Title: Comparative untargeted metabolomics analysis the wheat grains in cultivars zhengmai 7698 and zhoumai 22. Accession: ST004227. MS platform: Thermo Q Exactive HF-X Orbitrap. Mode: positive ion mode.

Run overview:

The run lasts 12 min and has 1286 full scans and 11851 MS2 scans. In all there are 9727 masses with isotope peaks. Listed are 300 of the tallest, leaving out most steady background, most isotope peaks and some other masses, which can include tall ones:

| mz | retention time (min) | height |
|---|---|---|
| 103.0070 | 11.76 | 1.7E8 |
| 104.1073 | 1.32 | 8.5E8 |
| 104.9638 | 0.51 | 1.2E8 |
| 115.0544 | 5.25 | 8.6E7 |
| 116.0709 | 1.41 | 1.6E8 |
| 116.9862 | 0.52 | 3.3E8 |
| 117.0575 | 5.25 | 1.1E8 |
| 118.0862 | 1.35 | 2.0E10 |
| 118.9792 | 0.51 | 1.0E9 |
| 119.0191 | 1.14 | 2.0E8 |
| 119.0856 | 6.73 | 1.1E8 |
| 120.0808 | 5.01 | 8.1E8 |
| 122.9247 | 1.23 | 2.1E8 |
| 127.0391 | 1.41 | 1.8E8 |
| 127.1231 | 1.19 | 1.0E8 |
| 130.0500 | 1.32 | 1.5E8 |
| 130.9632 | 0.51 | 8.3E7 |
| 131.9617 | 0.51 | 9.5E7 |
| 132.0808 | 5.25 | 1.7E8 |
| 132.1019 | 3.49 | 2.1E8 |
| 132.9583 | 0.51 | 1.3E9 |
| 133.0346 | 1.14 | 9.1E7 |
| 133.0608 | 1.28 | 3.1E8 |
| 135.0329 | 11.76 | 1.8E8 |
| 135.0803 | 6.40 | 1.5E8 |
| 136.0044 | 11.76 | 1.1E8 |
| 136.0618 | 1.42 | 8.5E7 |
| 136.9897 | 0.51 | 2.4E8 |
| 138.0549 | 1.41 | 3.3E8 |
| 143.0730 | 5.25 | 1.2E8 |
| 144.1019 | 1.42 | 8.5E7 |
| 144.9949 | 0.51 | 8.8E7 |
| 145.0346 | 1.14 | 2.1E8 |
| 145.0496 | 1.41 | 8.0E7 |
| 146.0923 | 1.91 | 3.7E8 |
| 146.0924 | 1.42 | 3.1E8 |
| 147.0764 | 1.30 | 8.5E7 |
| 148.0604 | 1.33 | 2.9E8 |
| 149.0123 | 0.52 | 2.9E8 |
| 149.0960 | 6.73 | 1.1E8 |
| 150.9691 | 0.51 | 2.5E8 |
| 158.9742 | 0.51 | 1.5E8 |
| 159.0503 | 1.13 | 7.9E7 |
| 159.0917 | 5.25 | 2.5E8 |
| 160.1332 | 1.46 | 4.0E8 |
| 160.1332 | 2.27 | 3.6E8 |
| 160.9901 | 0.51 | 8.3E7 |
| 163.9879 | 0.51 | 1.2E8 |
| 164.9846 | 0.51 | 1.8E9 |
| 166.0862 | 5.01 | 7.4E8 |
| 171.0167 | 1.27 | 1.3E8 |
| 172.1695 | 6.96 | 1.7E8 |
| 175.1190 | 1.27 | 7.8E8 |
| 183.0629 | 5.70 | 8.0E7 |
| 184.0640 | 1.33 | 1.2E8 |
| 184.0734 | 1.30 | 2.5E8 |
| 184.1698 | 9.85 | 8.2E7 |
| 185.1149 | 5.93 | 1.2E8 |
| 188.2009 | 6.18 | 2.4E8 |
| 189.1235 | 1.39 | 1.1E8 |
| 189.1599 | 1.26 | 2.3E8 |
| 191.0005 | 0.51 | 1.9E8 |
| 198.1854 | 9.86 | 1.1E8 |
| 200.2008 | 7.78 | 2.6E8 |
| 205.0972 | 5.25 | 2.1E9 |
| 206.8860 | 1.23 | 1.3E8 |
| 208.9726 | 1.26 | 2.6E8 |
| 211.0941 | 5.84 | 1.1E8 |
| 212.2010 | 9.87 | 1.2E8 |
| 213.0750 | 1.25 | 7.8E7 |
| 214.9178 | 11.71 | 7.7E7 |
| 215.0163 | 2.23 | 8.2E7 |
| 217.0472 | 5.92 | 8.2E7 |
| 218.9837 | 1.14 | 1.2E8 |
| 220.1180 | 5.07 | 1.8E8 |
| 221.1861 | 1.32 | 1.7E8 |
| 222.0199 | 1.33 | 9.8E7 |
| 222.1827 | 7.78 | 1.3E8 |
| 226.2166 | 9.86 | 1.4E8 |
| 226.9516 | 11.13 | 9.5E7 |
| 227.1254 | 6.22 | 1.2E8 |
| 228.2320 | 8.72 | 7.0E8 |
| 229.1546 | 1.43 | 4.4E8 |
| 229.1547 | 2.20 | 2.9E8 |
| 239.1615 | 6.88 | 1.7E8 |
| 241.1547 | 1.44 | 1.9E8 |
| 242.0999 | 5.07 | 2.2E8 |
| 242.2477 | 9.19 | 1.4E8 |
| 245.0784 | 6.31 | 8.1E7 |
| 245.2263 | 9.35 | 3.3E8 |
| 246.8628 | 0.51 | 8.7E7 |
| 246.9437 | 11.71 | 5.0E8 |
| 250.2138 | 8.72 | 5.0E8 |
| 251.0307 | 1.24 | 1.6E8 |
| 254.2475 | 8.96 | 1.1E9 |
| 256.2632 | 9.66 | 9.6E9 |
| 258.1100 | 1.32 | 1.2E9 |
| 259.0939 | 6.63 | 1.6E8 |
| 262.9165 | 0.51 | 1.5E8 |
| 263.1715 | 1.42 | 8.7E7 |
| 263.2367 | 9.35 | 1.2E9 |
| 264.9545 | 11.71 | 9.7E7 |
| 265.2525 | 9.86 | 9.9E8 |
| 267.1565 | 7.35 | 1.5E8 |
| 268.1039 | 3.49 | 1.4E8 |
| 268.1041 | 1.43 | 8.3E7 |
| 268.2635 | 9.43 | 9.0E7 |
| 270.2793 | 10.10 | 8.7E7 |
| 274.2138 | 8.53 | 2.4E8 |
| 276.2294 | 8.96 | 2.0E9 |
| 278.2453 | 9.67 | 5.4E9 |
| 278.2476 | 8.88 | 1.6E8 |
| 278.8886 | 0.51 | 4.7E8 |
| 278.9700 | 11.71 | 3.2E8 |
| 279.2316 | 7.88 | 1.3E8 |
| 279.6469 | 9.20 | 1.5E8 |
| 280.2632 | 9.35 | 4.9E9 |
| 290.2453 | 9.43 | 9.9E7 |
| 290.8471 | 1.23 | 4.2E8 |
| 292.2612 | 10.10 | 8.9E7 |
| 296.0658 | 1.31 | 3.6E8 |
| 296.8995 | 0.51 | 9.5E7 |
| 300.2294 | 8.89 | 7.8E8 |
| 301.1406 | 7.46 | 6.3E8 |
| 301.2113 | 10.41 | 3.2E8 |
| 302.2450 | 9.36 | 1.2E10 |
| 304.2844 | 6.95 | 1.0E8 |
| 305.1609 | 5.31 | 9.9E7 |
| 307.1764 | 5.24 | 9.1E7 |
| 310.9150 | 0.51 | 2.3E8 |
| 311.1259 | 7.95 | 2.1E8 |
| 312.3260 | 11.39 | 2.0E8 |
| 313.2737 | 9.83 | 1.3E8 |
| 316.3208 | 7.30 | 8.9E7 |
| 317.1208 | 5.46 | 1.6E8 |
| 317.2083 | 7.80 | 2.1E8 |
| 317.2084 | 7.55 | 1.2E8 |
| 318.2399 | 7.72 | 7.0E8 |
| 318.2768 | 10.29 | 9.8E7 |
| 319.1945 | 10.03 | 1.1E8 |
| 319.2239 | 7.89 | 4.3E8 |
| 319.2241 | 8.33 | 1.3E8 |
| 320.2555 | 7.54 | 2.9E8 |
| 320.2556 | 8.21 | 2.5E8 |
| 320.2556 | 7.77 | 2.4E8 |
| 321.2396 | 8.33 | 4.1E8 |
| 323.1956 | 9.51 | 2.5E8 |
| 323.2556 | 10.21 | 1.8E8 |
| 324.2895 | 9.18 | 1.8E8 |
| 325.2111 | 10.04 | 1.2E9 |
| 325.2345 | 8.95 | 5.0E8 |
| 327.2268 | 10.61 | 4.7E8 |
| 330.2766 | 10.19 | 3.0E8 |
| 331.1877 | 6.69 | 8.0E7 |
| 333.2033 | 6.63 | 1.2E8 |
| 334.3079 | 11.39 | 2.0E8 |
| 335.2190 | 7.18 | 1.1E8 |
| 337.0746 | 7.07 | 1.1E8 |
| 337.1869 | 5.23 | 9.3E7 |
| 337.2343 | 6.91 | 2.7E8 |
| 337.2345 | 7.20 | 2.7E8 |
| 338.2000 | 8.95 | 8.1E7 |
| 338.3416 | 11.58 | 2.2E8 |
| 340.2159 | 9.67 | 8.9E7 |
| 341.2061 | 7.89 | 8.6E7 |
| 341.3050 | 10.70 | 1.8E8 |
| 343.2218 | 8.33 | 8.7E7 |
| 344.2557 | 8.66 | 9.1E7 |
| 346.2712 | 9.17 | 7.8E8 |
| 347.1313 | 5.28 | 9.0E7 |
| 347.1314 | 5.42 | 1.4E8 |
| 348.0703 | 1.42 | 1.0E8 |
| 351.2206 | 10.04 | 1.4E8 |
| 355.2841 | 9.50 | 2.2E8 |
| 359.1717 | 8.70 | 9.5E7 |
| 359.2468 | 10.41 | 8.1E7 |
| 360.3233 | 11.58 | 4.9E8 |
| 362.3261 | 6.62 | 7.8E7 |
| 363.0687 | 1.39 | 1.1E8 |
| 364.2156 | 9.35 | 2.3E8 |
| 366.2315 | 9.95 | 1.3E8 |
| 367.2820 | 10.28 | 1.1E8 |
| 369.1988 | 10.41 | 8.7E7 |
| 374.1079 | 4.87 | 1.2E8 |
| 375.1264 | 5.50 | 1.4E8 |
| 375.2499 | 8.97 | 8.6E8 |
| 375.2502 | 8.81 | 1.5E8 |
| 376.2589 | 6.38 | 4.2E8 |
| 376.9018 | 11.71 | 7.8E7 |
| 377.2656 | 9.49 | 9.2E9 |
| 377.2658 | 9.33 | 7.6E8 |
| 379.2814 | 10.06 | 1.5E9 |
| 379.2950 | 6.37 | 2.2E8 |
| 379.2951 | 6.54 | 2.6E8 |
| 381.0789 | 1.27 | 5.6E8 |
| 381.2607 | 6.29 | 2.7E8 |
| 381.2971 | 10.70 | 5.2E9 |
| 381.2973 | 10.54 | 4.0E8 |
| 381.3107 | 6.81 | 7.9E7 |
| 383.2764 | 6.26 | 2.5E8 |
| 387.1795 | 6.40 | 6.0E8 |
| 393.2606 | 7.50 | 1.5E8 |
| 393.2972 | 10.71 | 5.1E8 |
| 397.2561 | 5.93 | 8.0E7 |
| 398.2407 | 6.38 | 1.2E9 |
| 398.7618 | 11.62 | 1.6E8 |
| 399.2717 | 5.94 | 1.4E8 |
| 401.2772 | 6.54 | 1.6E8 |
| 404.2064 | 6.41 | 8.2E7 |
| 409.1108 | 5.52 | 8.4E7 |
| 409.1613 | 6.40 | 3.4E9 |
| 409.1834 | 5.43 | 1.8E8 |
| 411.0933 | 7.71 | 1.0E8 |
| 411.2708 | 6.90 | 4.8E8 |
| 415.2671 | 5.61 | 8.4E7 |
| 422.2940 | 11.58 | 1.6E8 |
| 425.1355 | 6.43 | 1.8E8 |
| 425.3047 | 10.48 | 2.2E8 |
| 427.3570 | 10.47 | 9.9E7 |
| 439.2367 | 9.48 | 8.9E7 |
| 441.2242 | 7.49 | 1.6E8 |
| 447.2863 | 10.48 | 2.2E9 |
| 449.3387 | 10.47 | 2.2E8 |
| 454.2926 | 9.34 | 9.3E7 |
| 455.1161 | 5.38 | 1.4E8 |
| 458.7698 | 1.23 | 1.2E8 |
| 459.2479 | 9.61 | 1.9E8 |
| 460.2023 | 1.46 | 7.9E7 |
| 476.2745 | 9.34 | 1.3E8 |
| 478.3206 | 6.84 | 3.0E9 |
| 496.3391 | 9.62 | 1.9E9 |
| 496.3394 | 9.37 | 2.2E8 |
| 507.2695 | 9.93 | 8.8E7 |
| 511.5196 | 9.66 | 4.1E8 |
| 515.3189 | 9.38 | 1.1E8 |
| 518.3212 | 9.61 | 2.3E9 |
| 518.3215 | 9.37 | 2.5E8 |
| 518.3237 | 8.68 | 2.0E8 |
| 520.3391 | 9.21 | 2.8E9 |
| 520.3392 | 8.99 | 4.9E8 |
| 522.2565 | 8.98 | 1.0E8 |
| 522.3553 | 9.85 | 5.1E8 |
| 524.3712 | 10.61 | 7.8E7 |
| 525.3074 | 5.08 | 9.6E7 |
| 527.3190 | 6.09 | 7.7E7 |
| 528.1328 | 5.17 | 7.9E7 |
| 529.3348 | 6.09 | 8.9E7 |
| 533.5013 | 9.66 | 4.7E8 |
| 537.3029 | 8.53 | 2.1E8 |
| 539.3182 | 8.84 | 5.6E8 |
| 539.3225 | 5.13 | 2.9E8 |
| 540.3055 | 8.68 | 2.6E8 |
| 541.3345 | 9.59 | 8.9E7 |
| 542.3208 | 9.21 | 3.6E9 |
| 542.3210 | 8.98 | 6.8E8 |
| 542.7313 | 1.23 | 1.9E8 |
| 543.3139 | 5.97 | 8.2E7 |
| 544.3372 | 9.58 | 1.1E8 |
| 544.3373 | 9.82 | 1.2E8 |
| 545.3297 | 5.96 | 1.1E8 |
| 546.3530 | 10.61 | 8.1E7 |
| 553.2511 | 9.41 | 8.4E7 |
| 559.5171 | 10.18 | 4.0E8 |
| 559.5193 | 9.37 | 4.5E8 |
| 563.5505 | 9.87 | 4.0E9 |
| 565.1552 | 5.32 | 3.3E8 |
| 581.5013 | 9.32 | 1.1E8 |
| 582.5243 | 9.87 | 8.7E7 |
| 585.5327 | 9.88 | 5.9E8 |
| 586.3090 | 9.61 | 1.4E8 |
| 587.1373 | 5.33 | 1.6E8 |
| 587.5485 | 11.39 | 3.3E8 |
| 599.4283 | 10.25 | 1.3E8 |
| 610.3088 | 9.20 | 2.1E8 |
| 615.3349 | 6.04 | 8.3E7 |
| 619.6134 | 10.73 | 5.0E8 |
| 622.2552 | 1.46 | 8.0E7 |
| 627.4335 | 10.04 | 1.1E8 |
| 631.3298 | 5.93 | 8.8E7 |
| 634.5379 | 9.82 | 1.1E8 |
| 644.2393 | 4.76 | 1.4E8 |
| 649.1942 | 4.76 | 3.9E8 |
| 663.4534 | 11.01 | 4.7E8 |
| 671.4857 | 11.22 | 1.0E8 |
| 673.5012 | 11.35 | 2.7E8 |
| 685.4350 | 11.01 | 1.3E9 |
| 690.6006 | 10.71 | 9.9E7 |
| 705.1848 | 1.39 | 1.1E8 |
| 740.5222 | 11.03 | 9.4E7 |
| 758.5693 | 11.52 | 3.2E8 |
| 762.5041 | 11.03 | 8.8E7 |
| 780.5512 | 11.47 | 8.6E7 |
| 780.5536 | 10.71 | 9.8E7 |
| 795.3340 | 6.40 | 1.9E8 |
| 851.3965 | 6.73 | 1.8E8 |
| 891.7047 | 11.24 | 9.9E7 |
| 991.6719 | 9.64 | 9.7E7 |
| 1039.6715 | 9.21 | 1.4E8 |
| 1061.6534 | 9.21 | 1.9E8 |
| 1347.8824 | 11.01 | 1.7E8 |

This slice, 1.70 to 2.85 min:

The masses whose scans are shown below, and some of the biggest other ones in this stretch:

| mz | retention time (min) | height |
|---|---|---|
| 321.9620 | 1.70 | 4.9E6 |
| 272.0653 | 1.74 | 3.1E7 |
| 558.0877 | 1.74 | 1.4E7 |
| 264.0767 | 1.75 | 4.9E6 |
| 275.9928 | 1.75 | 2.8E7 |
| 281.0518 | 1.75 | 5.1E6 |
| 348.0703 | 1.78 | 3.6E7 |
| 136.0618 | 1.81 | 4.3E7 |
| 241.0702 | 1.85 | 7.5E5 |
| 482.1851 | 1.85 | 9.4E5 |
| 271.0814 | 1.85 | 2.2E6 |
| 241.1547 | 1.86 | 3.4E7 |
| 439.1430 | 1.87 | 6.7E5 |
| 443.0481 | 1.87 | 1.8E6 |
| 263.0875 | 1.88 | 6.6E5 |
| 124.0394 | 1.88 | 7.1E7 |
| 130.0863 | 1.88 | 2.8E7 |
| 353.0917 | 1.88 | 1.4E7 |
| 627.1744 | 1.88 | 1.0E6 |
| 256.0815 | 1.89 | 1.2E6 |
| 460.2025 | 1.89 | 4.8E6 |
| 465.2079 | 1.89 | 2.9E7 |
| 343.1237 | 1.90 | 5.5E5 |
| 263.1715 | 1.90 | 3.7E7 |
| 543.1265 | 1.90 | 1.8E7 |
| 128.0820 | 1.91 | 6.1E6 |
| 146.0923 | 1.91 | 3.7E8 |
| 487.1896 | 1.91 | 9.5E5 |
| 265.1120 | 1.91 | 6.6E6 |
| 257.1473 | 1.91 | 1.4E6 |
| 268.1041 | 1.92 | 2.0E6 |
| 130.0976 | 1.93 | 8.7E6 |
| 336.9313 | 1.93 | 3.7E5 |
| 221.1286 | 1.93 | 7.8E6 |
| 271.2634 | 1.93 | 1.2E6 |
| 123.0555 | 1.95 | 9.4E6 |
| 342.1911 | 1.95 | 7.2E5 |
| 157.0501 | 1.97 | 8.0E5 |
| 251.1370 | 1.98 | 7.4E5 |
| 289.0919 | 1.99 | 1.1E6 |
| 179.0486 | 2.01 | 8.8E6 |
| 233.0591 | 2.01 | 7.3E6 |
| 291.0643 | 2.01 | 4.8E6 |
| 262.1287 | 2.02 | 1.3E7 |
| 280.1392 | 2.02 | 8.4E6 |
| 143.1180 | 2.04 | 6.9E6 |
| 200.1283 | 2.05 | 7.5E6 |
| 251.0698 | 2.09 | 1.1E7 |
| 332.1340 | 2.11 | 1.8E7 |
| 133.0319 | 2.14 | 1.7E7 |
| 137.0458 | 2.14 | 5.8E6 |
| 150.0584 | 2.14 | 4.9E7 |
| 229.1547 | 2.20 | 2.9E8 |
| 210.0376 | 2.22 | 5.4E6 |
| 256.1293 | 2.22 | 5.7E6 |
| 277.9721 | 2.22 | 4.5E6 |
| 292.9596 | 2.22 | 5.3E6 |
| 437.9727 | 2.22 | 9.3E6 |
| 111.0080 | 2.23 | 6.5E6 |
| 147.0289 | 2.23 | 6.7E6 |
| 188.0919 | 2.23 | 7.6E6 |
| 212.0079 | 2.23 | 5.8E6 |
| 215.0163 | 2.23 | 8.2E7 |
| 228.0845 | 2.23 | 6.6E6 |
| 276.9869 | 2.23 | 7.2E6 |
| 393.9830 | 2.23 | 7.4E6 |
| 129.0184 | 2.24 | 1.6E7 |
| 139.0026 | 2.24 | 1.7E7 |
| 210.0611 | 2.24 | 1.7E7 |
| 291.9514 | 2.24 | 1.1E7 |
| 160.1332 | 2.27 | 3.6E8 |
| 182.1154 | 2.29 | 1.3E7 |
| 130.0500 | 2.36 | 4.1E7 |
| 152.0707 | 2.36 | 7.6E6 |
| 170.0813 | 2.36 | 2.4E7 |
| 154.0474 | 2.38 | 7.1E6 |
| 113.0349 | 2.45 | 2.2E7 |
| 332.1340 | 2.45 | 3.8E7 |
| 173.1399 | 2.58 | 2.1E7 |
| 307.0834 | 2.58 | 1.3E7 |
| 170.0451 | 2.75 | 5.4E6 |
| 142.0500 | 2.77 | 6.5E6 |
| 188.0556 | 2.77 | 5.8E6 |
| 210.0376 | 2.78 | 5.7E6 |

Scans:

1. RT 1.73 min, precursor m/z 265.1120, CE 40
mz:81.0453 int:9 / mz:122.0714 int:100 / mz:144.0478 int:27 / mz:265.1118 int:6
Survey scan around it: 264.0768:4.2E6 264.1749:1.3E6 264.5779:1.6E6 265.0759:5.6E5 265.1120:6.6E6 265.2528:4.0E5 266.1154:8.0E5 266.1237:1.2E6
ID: Ion formula C12H17N4OS+; adduct and structure open. (p = 1.00).
Annotated peaks: 81.0453 = C4H5N2+; 122.0714 = C6H8N3+; 144.0478 = C6H10NOS+; 265.1118 = precursor

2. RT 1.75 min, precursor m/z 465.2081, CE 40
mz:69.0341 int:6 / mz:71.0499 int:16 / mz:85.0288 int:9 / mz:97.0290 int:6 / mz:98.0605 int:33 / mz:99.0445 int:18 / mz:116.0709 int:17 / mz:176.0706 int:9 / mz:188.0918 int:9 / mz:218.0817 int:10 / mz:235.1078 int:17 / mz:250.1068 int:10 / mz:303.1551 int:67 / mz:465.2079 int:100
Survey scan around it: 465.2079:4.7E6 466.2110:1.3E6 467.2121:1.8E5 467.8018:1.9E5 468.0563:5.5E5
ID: Tentatively COC1=C(NC(CCC(N)=O)COC2OC(CO)C(O)C(O)C2O)CC(O)(CO)CC1=O or a related isomer (C19H32N2O11, [M+H]+). (p = 0.52).
Annotated peaks: 69.0341 = C4H5O+; 71.0499 = C4H7O+; 85.0288 = C4H5O2+; 97.0290 = C5H5O2+; 98.0605 = C5H8NO+; 99.0445 = C5H7O2+; 116.0709 = C5H10NO2+; 176.0706 = C10H10NO2+; 188.0918 = C8H14NO4+; 218.0817 = C12H12NO3+; 235.1078 = C12H15N2O3+; 303.1551 = C13H23N2O6+; 465.2079 = precursor
Chance of each structure for C19H32N2O11 [M+H]+: COC1=C(NC(CCC(N)=O)COC2OC(CO)C(O)C(O)C2O)CC(O)(CO)CC1=O 0.26; COC1=C(NC(CCC(N)=O)COC2C(CO)OC(O)C(O)C2O)CC(O)(CO)CC1=O 0.13; not listed 0.61

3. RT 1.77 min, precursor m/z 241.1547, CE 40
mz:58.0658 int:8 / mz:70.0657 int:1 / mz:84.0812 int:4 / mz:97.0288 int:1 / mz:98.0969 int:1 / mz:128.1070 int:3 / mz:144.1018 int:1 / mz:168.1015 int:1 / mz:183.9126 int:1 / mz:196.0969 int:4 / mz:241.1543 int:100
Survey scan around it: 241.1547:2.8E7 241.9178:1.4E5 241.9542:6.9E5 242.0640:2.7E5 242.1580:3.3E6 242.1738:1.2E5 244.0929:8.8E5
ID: Ion formula C12H21N2O3+; adduct and structure open. (p = 1.00). Class: Carboxylic acids and derivatives.
Annotated peaks: 58.0658 = C3H8N+; 70.0657 = C4H8N+; 84.0812 = C5H10N+; 97.0288 = C5H5O2+; 98.0969 = C6H12N+; 128.1070 = C7H14NO+; 144.1018 = C7H14NO2+ loss of C5H7NO; 168.1015 = C9H14NO2+ loss of C3H7NO; 196.0969 = C10H14NO3+ loss of C2H7N; 241.1543 = precursor

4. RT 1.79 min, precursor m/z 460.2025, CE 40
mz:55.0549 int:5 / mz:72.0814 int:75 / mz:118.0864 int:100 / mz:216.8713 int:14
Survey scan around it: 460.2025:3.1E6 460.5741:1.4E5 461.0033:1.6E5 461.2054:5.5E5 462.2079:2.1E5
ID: Tentative formulas, best first: C17H34NO13+ 0.72; C30H26N3O2+ 0.10. Small ions: 118.0864 C5H12NO2+, 72.0814 C4H10N+, 55.0549 C4H7+.

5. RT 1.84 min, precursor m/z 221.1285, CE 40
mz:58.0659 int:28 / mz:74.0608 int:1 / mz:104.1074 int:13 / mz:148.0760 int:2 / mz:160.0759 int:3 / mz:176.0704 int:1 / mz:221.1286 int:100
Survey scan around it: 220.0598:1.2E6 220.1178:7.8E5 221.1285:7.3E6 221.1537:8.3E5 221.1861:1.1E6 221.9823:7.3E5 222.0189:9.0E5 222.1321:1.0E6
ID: Ion formula C12H17N2O2+; adduct and structure open. (p = 0.94).
Annotated peaks: 58.0659 = C3H8N+; 74.0608 = C3H8NO+; 148.0760 = C9H10NO+ loss of C3H7NO; 160.0759 = C10H10NO+ loss of C2H7NO; 176.0704 = C10H10NO2+ loss of C2H7N; 221.1286 = precursor

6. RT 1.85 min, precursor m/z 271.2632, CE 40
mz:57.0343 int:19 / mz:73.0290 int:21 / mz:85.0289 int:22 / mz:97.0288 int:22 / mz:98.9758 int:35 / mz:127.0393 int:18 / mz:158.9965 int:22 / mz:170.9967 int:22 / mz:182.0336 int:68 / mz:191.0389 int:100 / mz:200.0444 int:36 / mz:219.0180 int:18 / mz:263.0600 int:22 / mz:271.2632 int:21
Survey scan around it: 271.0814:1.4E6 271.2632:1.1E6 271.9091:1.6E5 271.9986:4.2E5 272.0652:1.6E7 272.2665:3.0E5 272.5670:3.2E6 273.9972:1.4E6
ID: Best ion formula, uncertain: C17H35O2+. This scan alone may not settle the call. Some main peaks are unassigned, so the spectrum may be mixed. The spectrum may be mixed.

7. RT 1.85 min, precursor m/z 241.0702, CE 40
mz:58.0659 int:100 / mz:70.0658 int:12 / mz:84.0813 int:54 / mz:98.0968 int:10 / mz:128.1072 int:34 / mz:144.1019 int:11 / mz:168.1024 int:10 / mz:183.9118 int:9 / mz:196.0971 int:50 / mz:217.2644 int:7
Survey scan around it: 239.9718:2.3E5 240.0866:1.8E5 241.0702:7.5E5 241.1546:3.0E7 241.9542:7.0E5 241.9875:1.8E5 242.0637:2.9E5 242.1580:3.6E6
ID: Small ions: 70.0658 C4H8N+, 58.0659 C3H8N+. The spectrum may be mixed.

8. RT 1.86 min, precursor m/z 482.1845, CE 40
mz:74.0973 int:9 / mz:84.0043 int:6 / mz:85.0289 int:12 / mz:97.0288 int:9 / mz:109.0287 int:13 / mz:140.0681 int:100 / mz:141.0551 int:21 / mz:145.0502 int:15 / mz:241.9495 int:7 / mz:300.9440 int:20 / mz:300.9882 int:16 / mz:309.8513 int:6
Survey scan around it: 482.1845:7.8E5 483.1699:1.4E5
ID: Small ions: 145.0502 C6H9O4+, 141.0551 C7H9O3+, 109.0287 C6H5O2+, 97.0288 C5H5O2+, 85.0289 C4H5O2+, 74.0973 C4H12N+.

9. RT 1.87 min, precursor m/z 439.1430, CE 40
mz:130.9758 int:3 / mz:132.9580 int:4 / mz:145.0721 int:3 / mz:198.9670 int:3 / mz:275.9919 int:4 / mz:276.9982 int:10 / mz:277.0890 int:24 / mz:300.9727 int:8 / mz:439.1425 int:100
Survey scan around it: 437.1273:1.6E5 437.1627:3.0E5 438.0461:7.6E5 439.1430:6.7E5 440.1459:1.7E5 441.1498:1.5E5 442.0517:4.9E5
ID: Ion C15H28NaO13+, likely [M+Na]+ of C15H28O13; structure open.

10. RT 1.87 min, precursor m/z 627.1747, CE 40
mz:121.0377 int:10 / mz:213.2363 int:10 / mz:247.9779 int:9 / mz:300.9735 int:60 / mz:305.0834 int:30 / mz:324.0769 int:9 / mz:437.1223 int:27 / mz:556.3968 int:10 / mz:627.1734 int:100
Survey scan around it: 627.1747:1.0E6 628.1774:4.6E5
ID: Best ion formula, uncertain: C22H36NaO19+. This scan alone may not settle the call.

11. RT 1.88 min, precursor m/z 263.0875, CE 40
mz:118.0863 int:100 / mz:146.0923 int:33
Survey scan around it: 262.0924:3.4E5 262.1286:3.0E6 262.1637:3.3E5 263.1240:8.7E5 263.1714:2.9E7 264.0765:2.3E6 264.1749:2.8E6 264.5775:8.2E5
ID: Small ions: 118.0863 C5H12NO2+. The spectrum may be mixed.

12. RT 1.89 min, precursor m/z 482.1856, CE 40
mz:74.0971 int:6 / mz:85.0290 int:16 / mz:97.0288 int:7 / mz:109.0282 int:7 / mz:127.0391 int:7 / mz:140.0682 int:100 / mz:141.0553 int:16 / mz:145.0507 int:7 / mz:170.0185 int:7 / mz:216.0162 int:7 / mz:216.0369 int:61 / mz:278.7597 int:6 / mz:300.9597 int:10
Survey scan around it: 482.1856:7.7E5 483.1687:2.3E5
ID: Small ions: 141.0553 C7H9O3+, 127.0391 C6H7O3+, 97.0288 C5H5O2+, 85.0290 C4H5O2+, 74.0971 C4H12N+.

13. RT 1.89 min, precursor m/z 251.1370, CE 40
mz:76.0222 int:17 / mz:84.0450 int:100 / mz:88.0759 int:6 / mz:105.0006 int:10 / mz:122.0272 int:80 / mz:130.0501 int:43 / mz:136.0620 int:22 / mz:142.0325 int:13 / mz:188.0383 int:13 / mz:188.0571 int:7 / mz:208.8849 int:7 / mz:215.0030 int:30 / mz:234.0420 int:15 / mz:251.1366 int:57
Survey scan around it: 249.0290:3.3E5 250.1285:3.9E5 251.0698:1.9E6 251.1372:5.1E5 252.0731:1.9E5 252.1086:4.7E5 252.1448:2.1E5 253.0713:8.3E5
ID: Ion formula C11H20N2NaO3+; adduct and structure open. Another ion of the same compound would help confirm this. The spectrum may be mixed.

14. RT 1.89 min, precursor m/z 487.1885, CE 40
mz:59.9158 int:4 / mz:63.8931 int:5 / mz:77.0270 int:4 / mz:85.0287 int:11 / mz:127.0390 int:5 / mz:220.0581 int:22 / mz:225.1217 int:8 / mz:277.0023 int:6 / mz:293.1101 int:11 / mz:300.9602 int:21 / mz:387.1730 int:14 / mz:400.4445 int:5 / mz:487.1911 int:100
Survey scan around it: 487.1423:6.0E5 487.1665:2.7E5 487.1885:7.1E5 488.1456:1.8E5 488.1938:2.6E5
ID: Elutes with scan 2, and together they fit one molecule, C19H32N2O11, as [M+H]+ there and [M+Na]+ here. Tentatively COC1=C(NC(CCC(N)=O)COC2OC(CO)C(O)C(O)C2O)CC(O)(CO)CC1=O or a related isomer (C19H32N2O11, [M+Na]+). Another ion of the same compound would help confirm this. (p = 0.51) The spectrum may be mixed.
Annotated peaks: 77.0270 = C5H3N+•; 85.0287 = C4H5O2+; 127.0390 = C6H7O3+; 220.0581 = C9H11NNaO4+; 225.1217 = C9H18N2NaO3+; 487.1911 = precursor

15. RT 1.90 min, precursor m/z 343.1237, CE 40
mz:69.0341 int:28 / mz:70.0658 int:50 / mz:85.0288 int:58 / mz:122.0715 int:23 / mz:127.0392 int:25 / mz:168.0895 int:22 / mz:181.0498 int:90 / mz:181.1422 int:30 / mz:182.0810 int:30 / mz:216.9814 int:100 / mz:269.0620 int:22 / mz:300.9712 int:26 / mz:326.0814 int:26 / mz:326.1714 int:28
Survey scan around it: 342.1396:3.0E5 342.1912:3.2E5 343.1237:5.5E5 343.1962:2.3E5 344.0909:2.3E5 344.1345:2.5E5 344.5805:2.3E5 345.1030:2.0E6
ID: Small ions: 127.0392 C6H7O3+, 122.0715 C6H8N3+, 85.0288 C4H5O2+, 70.0658 C4H8N+, 69.0341 C4H5O+. Possible markers: 70.0658 (proline immonium).

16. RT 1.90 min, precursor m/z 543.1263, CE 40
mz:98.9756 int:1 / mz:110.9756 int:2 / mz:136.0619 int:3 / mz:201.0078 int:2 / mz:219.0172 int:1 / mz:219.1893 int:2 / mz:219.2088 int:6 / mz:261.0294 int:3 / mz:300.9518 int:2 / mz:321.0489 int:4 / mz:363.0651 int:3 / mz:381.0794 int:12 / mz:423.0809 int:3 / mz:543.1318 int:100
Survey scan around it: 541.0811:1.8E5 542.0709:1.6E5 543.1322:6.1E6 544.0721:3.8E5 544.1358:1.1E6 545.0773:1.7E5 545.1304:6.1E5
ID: Losses from the precursor: C6H12O6 to 363.0651. Small ions: 136.0619 C5H6N5+. Possible markers: 136.0619 (protonated adenine).

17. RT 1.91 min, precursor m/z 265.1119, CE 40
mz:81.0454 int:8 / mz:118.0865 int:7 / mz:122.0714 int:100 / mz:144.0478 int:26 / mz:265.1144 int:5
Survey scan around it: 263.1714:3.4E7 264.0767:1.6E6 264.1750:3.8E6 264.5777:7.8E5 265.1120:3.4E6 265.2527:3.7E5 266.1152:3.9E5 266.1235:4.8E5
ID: Best ion formula, uncertain: C12H17N4OS+. The call may need more than this one scan. (p = 0.84).
Annotated peaks: 81.0454 = C4H5N2+; 122.0714 = C6H8N3+; 144.0478 = C6H10NOS+; 265.1144 = precursor

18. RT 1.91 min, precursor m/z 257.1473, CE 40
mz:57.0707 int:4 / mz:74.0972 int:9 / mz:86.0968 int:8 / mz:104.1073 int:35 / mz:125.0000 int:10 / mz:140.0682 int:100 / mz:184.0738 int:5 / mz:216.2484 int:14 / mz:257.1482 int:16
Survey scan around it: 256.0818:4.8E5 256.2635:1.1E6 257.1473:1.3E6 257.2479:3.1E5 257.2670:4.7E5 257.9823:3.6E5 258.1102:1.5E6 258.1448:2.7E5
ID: Ion formula C10H22N2NaO4+; adduct and structure open. (p = 0.93). Class: Carboxylic acids and derivatives.
Annotated peaks: 57.0707 = C4H9+; 74.0972 = C4H12N+; 86.0968 = C5H12N+; 104.1073 = C5H14NO+; 140.0682 = C5H11NNaO2+; 257.1482 = precursor

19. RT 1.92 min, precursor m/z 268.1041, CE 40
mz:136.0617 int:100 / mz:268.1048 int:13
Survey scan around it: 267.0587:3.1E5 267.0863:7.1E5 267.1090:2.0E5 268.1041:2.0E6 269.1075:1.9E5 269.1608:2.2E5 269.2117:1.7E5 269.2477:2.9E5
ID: Adenosine, Nc1ncnc2c1ncn2C1OC(CO)C(O)C1O; C10H13N5O4, [M+H]+. No standard was run. (p = 0.91). Class: Purine nucleosides.
Annotated peaks: 136.0617 = C5H6N5+ protonated adenine; 268.1048 = precursor
Chance of each structure for C10H13N5O4 [M+H]+: Adenosine, Nc1ncnc2c1ncn2C1OC(CO)C(O)C1O 0.91; not listed 0.09

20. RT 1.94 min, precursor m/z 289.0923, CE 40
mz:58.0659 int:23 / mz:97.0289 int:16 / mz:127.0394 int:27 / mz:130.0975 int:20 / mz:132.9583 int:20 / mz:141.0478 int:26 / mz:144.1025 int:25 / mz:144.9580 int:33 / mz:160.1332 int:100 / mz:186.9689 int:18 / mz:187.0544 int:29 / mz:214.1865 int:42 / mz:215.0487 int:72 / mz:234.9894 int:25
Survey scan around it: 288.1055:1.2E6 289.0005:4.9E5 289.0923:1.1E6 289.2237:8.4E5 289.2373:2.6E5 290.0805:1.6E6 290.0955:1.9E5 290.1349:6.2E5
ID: Best ion formula, uncertain: C12H17O8+. This scan alone may not settle the call. Some main peaks are unassigned, so the spectrum may be mixed. The spectrum may be mixed.

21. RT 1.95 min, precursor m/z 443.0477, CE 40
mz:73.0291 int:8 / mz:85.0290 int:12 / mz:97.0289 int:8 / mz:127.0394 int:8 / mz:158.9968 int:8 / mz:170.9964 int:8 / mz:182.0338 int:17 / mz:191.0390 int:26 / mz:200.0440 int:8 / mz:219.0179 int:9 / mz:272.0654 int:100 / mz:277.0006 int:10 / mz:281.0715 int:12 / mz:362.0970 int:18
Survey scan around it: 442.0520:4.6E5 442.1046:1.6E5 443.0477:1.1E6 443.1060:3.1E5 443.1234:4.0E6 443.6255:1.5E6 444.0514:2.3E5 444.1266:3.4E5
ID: Small ions: 127.0394 C6H7O3+, 97.0289 C5H5O2+, 85.0290 C4H5O2+, 73.0291 C3H5O2+. The spectrum may be mixed.

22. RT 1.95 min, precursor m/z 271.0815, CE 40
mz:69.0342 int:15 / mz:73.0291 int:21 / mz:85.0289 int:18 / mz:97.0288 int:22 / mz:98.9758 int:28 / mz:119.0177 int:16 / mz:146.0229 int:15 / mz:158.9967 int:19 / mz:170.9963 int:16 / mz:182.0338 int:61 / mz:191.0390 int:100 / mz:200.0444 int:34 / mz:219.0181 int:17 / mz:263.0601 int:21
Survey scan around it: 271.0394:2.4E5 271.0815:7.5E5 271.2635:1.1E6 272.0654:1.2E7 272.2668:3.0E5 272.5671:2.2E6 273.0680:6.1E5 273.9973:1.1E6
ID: Best ion formula, uncertain: C12H15O7+. Another ion of the same compound would help confirm this. Some main peaks are unassigned, so the spectrum may be mixed. The spectrum may be mixed.

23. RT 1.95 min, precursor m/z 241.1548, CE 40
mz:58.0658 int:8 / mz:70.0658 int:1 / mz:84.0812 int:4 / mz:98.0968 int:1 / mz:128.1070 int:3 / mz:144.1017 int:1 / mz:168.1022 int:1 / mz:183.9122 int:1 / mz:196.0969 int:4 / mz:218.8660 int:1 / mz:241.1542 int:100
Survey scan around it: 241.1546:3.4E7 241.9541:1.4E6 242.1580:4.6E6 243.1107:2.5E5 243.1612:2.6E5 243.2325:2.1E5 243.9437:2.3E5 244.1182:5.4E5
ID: Ion formula C12H21N2O3+; adduct and structure open. (p = 1.00). Class: Carboxylic acids and derivatives.
Annotated peaks: 58.0658 = C3H8N+; 70.0658 = C4H8N+; 84.0812 = C5H10N+; 98.0968 = C6H12N+; 128.1070 = C7H14NO+; 144.1017 = C7H14NO2+ loss of C5H7NO; 168.1022 = C9H14NO2+ loss of C3H7NO; 196.0969 = C10H14NO3+ loss of C2H7N; 241.1542 = precursor

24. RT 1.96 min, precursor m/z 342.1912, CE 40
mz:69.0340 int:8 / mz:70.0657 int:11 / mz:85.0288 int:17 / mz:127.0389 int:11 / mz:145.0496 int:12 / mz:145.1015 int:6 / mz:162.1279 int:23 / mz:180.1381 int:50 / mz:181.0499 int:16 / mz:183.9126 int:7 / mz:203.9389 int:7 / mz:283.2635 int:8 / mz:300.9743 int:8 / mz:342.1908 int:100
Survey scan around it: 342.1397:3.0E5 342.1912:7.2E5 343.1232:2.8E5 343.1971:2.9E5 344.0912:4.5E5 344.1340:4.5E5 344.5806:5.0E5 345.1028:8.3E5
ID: Best ion formula, uncertain: C17H28NO6+. (p = 0.65).
Annotated peaks: 69.0340 = C4H5O+; 70.0657 = C4H8N+; 85.0288 = C4H5O2+; 127.0389 = C6H7O3+; 145.0496 = C6H9O4+; 145.1015 = C11H13+; 162.1279 = C11H16N+; 180.1381 = C11H18NO+; 181.0499 = C9H9O4+; 342.1908 = precursor

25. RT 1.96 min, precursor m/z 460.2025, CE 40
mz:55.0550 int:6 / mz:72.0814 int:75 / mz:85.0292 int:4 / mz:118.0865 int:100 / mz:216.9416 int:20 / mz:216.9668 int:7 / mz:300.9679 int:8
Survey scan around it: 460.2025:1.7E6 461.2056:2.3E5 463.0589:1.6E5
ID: Tentative formulas, best first: C17H34NO13+ 0.73. If C17H34NO13+: peaks explained: 118.0865 C5H12NO2+, 85.0292 C4H5O2+, 72.0814 C4H10N+, 55.0550 C4H7+.

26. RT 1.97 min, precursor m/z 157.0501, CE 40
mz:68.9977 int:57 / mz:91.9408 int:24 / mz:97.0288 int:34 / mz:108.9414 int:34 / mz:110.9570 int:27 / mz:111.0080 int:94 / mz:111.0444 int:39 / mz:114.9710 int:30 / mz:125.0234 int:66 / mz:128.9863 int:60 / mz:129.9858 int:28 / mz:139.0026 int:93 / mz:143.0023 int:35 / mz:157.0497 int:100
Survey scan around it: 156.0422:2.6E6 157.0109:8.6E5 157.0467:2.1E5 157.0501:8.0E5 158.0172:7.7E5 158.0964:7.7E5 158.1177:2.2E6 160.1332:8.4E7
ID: Losses from the precursor: CH4O to 125.0234, CH2O2 to 111.0444, C2H6O to 111.0080, C2H4O2 to 97.0288. Small ions: 125.0234 C6H5O3+, 111.0444 C6H7O2+, 111.0080 C5H3O3+, 97.0288 C5H5O2+. The spectrum may be mixed.

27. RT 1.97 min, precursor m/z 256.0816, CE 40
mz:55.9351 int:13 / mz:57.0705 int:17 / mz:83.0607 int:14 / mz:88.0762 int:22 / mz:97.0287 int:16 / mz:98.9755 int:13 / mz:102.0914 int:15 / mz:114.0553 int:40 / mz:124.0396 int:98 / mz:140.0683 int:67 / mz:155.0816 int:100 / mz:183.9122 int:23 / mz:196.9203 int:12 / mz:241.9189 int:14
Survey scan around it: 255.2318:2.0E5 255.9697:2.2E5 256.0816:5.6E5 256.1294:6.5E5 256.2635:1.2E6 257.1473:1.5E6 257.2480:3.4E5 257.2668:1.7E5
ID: Ion formula C11H14NO6+; adduct and structure open. This scan alone may not settle the call. The spectrum may be mixed.

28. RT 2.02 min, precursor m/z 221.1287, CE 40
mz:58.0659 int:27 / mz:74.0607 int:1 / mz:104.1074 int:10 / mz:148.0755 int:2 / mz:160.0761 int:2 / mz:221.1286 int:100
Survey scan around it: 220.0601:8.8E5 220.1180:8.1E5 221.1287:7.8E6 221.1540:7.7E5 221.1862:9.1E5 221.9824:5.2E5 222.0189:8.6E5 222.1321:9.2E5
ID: Ion C12H17N2O2+, likely [M+H]+ of C12H16N2O2; structure open. (p = 0.80).
Annotated peaks: 58.0659 = C3H8N+; 74.0607 = C3H8NO+; 148.0755 = C9H10NO+ loss of C3H7NO; 160.0761 = C10H10NO+ loss of C2H7NO; 221.1286 = precursor
Chance of each structure for C12H16N2O2 [M+H]+: O=c1cccc2n1CC1CC2CN(CO)C1 0.46; C[N+]1([O-])CC2CC(C1)c1cccc(=O)n1C2 0.03; not listed 0.51

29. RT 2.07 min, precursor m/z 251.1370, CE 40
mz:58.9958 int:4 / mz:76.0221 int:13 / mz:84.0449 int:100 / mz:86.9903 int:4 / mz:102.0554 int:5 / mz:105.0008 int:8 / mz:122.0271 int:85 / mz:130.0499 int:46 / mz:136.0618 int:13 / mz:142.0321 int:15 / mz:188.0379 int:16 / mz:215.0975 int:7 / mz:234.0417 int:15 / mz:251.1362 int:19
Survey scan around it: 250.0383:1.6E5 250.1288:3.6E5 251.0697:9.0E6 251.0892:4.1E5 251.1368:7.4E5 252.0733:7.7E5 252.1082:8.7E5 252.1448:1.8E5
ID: Ion formula C11H20N2NaO3+; adduct and structure open. Another ion of the same compound would help confirm this. (p = 0.97).
Annotated peaks: 84.0449 = C4H6NO+; 102.0554 = C4H8NO2+; 130.0499 = C5H8NO3+; 251.1362 = precursor

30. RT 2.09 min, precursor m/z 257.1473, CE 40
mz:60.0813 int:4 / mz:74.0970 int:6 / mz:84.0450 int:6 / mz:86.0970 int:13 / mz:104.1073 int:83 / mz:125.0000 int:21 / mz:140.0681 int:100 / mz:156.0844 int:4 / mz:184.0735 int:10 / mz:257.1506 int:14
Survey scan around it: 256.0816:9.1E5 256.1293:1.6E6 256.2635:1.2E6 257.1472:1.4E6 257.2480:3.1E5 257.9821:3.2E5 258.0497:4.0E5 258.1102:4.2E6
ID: Ion formula C10H22N2NaO4+; adduct and structure open. (p = 0.93). Class: Carboxylic acids and derivatives.
Annotated peaks: 60.0813 = C3H10N+; 74.0970 = C4H12N+; 84.0450 = C4H6NO+; 86.0970 = C5H12N+; 104.1073 = C5H14NO+; 140.0681 = C5H11NNaO2+; 257.1506 = precursor

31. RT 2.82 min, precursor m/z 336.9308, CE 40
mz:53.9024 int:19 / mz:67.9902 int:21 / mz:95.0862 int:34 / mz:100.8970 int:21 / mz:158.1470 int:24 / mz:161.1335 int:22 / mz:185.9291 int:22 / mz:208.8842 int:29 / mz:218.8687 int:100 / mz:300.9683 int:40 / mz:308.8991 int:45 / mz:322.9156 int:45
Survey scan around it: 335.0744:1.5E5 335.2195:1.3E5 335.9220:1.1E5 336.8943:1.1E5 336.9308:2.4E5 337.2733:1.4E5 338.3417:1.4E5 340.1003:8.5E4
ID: Likely inorganic or metal-containing ion. (p = 0.65) The spectrum may be mixed.

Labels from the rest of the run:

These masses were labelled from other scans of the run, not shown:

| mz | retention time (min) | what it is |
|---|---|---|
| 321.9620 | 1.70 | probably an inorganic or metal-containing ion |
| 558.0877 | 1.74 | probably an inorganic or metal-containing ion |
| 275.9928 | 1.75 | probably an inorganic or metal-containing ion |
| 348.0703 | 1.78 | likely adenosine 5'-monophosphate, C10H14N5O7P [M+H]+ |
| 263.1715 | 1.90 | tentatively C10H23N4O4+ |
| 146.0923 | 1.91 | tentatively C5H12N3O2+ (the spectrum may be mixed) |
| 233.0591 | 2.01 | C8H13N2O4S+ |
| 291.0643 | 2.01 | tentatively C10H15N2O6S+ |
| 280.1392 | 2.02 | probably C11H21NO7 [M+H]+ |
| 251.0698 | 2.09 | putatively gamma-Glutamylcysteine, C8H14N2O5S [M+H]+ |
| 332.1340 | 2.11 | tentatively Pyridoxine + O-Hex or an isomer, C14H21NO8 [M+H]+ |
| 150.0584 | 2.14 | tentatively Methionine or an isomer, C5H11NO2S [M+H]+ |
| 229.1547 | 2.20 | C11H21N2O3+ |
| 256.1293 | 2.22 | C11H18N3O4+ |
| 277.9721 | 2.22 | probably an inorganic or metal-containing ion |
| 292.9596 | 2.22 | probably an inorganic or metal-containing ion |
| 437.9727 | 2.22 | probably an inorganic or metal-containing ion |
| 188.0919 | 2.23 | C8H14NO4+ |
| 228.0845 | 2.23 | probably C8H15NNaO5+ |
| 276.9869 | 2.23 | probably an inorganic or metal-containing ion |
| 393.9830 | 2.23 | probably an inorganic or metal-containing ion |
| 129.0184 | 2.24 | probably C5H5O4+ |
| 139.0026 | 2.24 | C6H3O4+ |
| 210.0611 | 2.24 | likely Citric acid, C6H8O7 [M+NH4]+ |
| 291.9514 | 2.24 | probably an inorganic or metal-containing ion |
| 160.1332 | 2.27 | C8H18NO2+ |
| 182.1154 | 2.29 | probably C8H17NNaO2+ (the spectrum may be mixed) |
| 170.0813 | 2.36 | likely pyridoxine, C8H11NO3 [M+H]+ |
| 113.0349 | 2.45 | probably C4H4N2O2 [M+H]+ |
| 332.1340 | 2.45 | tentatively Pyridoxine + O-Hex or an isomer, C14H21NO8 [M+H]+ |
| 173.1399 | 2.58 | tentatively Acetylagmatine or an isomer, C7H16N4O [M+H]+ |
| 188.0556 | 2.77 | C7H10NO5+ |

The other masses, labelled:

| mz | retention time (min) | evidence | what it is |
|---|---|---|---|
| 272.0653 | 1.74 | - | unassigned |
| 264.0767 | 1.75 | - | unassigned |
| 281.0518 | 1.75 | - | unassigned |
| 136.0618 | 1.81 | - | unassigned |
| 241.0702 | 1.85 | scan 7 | unassigned |
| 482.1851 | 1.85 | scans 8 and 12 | unassigned |
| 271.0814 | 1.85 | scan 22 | tentatively C12H15O7+ (the spectrum may be mixed) |
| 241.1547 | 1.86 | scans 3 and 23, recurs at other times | C12H21N2O3+ (perhaps background, or a peak's tail) |
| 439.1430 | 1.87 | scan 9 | probably C15H28O13 [M+Na]+ |
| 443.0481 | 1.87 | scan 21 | unassigned |
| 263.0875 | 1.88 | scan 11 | unassigned |
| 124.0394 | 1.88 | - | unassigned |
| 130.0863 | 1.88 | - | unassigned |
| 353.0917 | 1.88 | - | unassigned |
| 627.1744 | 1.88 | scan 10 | tentatively C22H36NaO19+ |
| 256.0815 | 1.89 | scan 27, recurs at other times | probably C11H14NO6+ (the spectrum may be mixed) (perhaps background, or a peak's tail) |
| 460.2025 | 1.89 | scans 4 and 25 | unassigned |
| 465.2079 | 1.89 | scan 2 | tentatively COC1=C(NC(CCC(N)=O)COC2OC(CO)C(O)C(O)C2O)CC(O)(CO)CC1=O or an isomer, C19H32N2O11 [M+H]+ |
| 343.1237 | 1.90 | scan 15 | unassigned |
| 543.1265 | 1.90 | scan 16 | unassigned |
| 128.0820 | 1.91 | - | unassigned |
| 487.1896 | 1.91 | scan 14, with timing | probably [M+Na]+ of the molecule that gives 465.2079 (C19H32N2O11) |
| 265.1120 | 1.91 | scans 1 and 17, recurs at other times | C12H17N4OS+ (perhaps background, or a peak's tail) |
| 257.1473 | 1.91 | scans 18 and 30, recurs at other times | C10H22N2NaO4+ (perhaps background, or a peak's tail) |
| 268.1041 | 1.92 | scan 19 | Adenosine, C10H13N5O4 [M+H]+ |
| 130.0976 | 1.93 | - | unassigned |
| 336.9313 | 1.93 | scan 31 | probably an inorganic or metal-containing ion |
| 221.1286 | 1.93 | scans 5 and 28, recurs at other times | probably C12H16N2O2 [M+H]+ (perhaps background, or a peak's tail) |
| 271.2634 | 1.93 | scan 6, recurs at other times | tentatively C17H35O2+ (the spectrum may be mixed) (perhaps background, or a peak's tail) |
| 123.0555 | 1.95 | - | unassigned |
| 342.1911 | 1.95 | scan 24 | tentatively C17H28NO6+ |
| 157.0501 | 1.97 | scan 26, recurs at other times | unassigned (perhaps background, or a peak's tail) |
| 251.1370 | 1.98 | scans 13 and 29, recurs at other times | probably C11H20N2NaO3+ (the spectrum may be mixed) (perhaps background, or a peak's tail) |
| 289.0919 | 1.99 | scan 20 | tentatively C12H17O8+ (the spectrum may be mixed) |
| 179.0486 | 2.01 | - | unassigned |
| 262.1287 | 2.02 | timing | probably [M+H-H2O]+ of the molecule that gives 280.1392 (C11H21NO7) |
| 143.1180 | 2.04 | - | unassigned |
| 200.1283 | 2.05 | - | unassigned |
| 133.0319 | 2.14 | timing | probably [M+H-NH3]+ of the molecule that gives 150.0584 (tentatively Methionine or an isomer) |
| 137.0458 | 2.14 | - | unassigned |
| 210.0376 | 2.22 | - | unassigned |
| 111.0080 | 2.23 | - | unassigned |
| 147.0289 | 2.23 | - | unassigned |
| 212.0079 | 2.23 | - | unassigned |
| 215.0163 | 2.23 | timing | probably [M+Na]+ of the molecule that gives 210.0611 (likely Citric acid) |
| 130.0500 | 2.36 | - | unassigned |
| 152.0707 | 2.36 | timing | probably [M+H-H2O]+ of the molecule that gives 170.0813 (likely pyridoxine) |
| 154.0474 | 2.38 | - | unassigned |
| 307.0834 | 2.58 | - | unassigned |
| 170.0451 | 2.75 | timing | probably [M+H-H2O]+ of the molecule that gives 188.0556 (C7H9NO5) |
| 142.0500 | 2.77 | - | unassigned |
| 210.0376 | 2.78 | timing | probably [M+Na]+ of the molecule that gives 188.0556 (C7H9NO5) |

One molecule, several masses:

- At 1.89 min, 2 masses probably come from one molecule, tentatively COC1=C(NC(CCC(N)=O)COC2OC(CO)C(O)C(O)C2O)CC(O)(CO)CC1=O or an isomer (C19H32N2O11): 465.2079 [M+H]+ and 487.1896 [M+Na]+.
- At 2.02 min, 2 masses probably come from one molecule, C11H21NO7: 280.1392 [M+H]+ and 262.1287 [M+H-H2O]+.
- At 2.14 min, 2 masses probably come from one molecule, tentatively Methionine or an isomer (C5H11NO2S): 150.0584 [M+H]+ and 133.0319 [M+H-NH3]+.
- At 2.24 min, 2 masses probably come from one molecule, likely Citric acid (C6H8O7): 210.0611 [M+NH4]+ and 215.0163 [M+Na]+.
- At 2.36 min, 2 masses probably come from one molecule, likely pyridoxine (C8H11NO3): 170.0813 [M+H]+ and 152.0707 [M+H-H2O]+.
- At 2.77 min, 3 masses probably come from one molecule, C7H9NO5: 188.0556 [M+H]+, 210.0376 [M+Na]+ and 170.0451 [M+H-H2O]+.